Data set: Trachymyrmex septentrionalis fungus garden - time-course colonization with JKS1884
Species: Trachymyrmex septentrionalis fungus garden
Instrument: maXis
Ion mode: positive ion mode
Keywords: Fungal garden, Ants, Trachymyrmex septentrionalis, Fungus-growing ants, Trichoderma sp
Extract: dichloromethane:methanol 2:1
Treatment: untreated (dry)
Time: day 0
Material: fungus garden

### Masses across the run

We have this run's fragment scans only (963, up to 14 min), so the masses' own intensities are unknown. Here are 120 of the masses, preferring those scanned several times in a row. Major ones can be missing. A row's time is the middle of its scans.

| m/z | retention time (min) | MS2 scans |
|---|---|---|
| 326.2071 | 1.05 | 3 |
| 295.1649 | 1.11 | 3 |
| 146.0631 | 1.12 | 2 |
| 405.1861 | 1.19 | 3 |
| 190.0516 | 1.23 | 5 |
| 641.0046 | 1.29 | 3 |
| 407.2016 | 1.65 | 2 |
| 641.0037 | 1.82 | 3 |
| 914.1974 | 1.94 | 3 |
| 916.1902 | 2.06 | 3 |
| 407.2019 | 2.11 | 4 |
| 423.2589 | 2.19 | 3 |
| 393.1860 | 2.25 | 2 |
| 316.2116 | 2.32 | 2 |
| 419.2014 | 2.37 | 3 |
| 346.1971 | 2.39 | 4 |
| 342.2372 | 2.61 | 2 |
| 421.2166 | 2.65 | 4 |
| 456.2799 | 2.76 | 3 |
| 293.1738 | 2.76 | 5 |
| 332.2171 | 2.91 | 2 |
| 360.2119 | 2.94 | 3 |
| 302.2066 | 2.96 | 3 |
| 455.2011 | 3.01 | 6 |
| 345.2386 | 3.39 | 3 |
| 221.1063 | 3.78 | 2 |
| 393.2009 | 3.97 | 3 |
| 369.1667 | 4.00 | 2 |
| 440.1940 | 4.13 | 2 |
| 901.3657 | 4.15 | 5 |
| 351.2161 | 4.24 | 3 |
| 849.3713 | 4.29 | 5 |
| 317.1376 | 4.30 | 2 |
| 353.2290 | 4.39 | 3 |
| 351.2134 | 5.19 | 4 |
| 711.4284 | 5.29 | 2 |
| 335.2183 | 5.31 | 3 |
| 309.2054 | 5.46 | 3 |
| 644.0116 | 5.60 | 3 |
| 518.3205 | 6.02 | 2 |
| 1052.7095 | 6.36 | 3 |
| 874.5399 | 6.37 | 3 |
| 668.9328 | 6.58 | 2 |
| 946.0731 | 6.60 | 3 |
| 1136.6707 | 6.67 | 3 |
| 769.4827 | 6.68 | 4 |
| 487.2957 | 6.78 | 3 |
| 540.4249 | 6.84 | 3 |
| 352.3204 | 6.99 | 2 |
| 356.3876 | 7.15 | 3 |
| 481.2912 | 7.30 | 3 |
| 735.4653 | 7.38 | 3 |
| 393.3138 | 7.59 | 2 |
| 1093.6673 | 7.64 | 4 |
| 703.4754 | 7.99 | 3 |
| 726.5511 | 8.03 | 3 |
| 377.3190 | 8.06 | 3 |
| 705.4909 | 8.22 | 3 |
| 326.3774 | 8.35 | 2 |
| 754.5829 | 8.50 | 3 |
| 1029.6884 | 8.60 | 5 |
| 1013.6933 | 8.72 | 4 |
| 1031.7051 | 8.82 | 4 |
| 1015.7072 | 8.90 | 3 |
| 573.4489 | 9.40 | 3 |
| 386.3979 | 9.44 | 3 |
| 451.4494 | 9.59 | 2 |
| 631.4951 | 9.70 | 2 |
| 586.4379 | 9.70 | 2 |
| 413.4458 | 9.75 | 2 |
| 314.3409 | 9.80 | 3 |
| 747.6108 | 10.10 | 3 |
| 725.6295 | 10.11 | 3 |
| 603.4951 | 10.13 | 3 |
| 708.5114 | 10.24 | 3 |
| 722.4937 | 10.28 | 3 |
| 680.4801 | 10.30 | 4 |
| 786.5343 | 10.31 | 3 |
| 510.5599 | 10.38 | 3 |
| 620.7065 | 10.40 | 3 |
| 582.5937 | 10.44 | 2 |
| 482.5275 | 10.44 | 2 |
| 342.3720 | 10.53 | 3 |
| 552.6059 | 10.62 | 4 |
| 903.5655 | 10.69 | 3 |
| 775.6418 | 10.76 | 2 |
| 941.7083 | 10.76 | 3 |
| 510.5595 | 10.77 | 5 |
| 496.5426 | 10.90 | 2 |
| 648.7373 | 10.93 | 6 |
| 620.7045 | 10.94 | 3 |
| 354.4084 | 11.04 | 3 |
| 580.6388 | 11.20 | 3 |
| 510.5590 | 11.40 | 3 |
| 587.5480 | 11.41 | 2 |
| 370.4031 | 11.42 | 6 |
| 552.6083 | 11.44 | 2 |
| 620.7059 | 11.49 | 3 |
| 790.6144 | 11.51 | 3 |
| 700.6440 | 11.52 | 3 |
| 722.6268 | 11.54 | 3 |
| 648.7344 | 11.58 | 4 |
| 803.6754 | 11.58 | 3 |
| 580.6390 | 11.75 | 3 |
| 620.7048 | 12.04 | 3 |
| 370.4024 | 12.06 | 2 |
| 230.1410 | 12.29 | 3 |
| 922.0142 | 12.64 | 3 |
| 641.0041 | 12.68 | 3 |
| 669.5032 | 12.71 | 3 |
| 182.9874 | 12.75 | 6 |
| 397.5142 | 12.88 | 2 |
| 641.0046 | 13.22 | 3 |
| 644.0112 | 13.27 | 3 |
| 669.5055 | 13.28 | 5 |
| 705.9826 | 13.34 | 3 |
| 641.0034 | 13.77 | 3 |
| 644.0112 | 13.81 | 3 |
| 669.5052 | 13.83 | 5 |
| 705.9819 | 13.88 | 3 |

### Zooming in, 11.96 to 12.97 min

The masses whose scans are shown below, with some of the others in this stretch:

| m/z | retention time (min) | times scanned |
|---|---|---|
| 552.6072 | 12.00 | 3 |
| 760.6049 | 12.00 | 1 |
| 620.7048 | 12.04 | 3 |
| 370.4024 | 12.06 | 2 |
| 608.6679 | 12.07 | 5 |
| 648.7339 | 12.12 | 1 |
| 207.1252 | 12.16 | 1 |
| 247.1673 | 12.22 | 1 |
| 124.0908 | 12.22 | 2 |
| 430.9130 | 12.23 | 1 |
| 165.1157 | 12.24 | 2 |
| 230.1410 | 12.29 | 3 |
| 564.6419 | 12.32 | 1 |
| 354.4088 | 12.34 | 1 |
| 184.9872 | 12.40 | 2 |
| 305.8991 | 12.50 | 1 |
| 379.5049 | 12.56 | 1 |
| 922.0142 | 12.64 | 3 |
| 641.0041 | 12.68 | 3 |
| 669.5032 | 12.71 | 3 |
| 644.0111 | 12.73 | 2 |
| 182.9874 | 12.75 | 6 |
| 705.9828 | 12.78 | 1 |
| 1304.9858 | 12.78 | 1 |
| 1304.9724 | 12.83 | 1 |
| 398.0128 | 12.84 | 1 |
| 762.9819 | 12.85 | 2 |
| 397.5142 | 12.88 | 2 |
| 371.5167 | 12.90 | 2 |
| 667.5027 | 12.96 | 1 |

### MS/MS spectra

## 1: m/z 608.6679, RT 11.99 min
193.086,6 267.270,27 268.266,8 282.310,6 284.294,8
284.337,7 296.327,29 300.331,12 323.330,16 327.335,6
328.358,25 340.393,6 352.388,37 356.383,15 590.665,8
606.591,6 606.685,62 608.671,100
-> Ion formula C41H86NO+; adduct and structure open. This scan alone may not settle the call.

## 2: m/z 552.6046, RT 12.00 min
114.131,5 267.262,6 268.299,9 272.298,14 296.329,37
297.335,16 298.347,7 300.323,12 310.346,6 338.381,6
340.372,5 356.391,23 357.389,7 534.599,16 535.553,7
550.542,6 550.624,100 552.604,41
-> Ion formula probably C37H78NO+.

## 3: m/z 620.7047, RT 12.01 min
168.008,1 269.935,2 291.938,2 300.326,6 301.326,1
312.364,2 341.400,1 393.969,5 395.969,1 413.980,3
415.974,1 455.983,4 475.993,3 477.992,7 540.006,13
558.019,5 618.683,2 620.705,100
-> Likely inorganic or metal-containing ion.

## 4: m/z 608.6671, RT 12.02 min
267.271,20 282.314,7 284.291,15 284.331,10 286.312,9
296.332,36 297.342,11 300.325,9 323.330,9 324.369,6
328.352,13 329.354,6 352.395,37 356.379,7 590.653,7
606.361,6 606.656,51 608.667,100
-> Candidate ion formulas, none certain: C41H86NO+ 0.71. The first would be C41H85NO as [M+H]+. Assuming C41H86NO+: fragments: 352.395 C24H50N+, 296.332 C20H42N+, 286.312 C18H40NO+, 267.271 C18H35O+.

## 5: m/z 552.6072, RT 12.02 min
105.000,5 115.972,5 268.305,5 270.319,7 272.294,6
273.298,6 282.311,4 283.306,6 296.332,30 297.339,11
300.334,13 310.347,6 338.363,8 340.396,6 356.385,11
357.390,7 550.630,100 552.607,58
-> Ion formula probably C37H78NO+. This scan alone may not settle the call.

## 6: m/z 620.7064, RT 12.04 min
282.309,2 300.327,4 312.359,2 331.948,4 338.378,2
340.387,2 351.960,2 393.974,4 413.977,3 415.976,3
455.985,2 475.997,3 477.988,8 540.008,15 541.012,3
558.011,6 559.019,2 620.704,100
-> Likely inorganic or metal-containing ion.

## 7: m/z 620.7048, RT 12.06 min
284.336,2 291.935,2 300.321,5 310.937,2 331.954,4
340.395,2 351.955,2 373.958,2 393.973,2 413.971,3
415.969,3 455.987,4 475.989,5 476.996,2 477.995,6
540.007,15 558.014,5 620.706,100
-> Likely inorganic or metal-containing ion.

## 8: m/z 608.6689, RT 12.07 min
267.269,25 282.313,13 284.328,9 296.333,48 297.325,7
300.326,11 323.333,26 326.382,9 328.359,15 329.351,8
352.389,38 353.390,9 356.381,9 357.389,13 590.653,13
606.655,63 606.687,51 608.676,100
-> Ion formula probably C41H86NO+.

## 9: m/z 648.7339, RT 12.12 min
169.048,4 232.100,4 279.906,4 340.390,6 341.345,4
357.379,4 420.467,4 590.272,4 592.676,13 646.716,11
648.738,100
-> Ion formula probably C45H94N+. This scan alone may not settle the call.

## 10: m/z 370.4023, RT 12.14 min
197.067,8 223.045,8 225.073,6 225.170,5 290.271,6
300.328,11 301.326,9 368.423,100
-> Ion formula probably C24H52NO+. This scan alone may not settle the call. Much of the strong signal is not assigned to this ion.

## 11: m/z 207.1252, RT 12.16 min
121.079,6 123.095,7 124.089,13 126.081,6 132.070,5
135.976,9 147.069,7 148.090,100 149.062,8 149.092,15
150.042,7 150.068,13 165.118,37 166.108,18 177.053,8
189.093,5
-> Ion formula C10H15N4O+; adduct and structure open. This scan alone may not settle the call.

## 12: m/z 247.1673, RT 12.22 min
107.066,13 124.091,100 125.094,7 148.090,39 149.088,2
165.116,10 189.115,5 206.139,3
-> Ion formula probably C12H19N6+. Another ion of the same compound would help confirm this. Much of the strong signal is not assigned to this ion.

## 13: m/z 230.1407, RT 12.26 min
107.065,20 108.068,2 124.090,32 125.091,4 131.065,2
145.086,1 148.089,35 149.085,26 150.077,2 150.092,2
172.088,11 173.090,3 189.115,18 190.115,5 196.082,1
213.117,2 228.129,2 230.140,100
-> Ion formula C12H16N5+; adduct and structure open. This scan alone may not settle the call.

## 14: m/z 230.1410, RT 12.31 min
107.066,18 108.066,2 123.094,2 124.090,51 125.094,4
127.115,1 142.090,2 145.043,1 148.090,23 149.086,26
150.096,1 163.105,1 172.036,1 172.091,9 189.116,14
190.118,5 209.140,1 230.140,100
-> Ion formula probably C12H16N5+. This scan alone may not settle the call. Much of the strong signal is not assigned to this ion.

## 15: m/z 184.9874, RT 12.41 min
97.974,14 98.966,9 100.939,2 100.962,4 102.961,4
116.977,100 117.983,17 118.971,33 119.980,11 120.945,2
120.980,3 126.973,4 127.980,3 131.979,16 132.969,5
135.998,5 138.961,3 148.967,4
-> Likely inorganic or metal-containing ion.

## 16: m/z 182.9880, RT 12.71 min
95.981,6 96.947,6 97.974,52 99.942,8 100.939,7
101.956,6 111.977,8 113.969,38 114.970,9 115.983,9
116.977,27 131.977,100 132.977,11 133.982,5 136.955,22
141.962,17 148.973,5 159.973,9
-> Likely inorganic or metal-containing ion.

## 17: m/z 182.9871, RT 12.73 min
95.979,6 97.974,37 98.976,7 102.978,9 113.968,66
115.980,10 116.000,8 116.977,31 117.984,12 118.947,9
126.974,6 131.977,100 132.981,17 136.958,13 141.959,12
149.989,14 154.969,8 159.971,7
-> Likely inorganic or metal-containing ion.

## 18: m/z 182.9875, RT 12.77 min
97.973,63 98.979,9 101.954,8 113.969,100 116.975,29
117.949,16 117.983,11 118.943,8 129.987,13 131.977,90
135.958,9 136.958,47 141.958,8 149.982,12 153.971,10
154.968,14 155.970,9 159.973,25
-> Likely inorganic or metal-containing ion.

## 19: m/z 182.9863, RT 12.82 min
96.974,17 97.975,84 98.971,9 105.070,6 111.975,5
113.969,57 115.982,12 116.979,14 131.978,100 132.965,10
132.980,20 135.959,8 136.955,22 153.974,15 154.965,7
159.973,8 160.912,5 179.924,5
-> Likely inorganic or metal-containing ion.

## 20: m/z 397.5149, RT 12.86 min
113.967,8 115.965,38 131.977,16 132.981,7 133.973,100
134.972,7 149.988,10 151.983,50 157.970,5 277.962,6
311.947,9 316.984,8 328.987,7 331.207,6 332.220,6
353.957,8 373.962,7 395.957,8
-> Likely inorganic or metal-containing ion.

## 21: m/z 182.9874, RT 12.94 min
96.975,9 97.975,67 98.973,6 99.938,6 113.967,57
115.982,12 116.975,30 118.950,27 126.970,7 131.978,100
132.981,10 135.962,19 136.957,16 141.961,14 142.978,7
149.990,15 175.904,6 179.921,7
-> Likely inorganic or metal-containing ion.

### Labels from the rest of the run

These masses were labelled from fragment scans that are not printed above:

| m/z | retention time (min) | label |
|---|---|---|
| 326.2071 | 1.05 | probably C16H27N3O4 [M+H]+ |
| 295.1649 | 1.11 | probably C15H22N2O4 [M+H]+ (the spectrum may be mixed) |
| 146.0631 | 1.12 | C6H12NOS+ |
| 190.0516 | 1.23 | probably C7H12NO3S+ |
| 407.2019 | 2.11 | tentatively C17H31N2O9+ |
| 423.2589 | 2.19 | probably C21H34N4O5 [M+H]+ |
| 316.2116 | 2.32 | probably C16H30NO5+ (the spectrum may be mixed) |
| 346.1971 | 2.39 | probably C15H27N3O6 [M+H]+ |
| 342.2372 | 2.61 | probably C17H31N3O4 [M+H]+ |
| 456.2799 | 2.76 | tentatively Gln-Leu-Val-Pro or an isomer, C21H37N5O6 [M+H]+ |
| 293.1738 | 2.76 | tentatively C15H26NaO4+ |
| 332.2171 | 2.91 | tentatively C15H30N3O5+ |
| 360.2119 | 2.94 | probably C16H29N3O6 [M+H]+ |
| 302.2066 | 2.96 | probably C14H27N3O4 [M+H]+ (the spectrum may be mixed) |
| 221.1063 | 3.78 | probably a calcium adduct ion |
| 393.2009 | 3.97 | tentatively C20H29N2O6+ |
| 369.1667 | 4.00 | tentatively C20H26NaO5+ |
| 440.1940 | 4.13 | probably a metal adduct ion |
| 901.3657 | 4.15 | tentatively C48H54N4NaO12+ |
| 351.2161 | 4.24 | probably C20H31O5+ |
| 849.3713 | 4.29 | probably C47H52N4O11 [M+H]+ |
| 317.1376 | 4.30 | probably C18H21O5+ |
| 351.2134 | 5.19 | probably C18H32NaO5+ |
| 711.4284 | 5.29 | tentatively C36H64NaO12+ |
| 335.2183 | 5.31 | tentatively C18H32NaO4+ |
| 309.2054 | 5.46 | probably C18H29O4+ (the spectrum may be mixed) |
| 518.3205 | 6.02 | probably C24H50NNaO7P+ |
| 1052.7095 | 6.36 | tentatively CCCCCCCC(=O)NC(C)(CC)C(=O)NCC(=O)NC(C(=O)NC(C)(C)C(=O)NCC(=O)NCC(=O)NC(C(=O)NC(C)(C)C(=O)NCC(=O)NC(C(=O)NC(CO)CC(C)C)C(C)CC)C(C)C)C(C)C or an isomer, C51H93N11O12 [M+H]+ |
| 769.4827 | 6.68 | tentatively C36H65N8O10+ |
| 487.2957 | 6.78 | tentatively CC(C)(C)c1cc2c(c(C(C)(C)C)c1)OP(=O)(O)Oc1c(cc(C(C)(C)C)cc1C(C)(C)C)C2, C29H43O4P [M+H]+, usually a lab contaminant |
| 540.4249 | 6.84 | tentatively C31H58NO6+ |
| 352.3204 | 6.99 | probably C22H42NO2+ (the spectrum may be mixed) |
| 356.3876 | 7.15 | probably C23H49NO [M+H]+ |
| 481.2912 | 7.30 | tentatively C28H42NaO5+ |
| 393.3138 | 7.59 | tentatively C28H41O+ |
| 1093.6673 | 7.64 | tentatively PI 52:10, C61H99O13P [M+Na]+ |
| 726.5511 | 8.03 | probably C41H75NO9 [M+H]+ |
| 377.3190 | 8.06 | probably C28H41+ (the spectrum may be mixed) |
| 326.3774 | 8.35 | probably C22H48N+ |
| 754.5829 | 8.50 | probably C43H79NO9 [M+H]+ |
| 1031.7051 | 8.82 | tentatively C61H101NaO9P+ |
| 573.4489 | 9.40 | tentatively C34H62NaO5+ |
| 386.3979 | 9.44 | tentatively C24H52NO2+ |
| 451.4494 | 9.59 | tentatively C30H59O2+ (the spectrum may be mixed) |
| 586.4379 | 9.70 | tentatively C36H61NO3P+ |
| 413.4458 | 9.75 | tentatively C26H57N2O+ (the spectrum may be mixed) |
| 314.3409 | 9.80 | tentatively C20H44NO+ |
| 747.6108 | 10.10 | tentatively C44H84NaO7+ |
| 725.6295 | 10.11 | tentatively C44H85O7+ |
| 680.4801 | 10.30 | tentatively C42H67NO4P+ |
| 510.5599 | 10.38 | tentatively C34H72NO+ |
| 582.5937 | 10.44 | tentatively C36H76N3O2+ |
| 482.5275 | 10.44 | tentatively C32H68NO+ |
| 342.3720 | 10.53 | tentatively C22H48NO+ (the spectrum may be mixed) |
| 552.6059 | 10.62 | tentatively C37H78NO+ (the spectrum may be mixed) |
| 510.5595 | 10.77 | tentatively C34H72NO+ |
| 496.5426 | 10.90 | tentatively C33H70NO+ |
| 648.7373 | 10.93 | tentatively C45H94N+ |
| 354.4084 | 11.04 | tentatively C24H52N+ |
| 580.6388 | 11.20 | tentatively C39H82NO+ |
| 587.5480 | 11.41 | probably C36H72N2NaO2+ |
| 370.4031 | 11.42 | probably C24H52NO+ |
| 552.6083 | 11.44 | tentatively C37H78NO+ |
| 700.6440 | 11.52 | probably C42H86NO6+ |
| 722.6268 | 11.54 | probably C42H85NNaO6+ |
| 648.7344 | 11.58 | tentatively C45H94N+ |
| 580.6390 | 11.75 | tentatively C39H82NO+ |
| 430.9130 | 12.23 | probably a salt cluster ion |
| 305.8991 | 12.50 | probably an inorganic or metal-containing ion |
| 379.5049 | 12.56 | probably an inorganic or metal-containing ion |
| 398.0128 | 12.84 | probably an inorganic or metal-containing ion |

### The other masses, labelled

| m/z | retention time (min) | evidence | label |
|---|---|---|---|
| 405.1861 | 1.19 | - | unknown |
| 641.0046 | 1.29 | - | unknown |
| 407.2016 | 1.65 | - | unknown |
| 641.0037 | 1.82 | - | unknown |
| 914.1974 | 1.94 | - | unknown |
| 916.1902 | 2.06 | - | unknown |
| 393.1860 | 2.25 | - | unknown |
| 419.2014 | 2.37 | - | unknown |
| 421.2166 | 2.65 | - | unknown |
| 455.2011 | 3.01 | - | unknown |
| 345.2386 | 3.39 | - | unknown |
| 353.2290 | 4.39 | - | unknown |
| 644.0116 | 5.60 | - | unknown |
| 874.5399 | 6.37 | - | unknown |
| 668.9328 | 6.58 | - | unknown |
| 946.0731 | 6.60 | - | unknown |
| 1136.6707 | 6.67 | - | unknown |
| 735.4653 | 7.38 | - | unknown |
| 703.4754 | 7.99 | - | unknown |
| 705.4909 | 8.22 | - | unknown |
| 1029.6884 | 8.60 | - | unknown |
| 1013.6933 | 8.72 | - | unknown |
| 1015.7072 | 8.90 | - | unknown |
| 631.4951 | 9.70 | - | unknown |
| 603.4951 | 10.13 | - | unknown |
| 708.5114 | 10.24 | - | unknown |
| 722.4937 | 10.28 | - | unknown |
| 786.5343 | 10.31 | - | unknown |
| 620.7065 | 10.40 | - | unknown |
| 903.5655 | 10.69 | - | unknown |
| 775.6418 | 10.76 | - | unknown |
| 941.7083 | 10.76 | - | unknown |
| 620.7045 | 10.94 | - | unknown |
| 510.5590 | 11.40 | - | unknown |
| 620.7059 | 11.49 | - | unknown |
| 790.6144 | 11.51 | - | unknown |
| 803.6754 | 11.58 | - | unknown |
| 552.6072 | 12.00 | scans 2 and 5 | tentatively C37H78NO+ |
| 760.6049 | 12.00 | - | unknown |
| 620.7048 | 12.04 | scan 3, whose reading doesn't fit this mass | unknown |
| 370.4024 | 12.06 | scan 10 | tentatively C24H52NO+ (the spectrum may be mixed) |
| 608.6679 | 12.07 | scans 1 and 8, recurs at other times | probably C41H86NO+ (perhaps background, or a peak's tail) |
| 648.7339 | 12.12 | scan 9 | tentatively C45H94N+ |
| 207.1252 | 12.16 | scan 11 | probably C10H15N4O+ |
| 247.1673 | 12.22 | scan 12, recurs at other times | tentatively C12H19N6+ (the spectrum may be mixed) (perhaps background, or a peak's tail) |
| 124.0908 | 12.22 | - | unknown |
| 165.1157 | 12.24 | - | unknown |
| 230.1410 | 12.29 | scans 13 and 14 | probably C12H16N5+ |
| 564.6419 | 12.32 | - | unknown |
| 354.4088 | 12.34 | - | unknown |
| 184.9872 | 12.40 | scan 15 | probably an inorganic or metal-containing ion |
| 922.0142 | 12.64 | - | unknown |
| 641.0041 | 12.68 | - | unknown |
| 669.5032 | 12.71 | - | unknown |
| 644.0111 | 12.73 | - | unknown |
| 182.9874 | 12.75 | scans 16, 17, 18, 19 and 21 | probably an inorganic or metal-containing ion |
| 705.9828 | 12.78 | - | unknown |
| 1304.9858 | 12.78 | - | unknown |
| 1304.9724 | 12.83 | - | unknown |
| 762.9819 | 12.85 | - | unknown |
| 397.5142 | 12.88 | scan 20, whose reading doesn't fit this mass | unknown |
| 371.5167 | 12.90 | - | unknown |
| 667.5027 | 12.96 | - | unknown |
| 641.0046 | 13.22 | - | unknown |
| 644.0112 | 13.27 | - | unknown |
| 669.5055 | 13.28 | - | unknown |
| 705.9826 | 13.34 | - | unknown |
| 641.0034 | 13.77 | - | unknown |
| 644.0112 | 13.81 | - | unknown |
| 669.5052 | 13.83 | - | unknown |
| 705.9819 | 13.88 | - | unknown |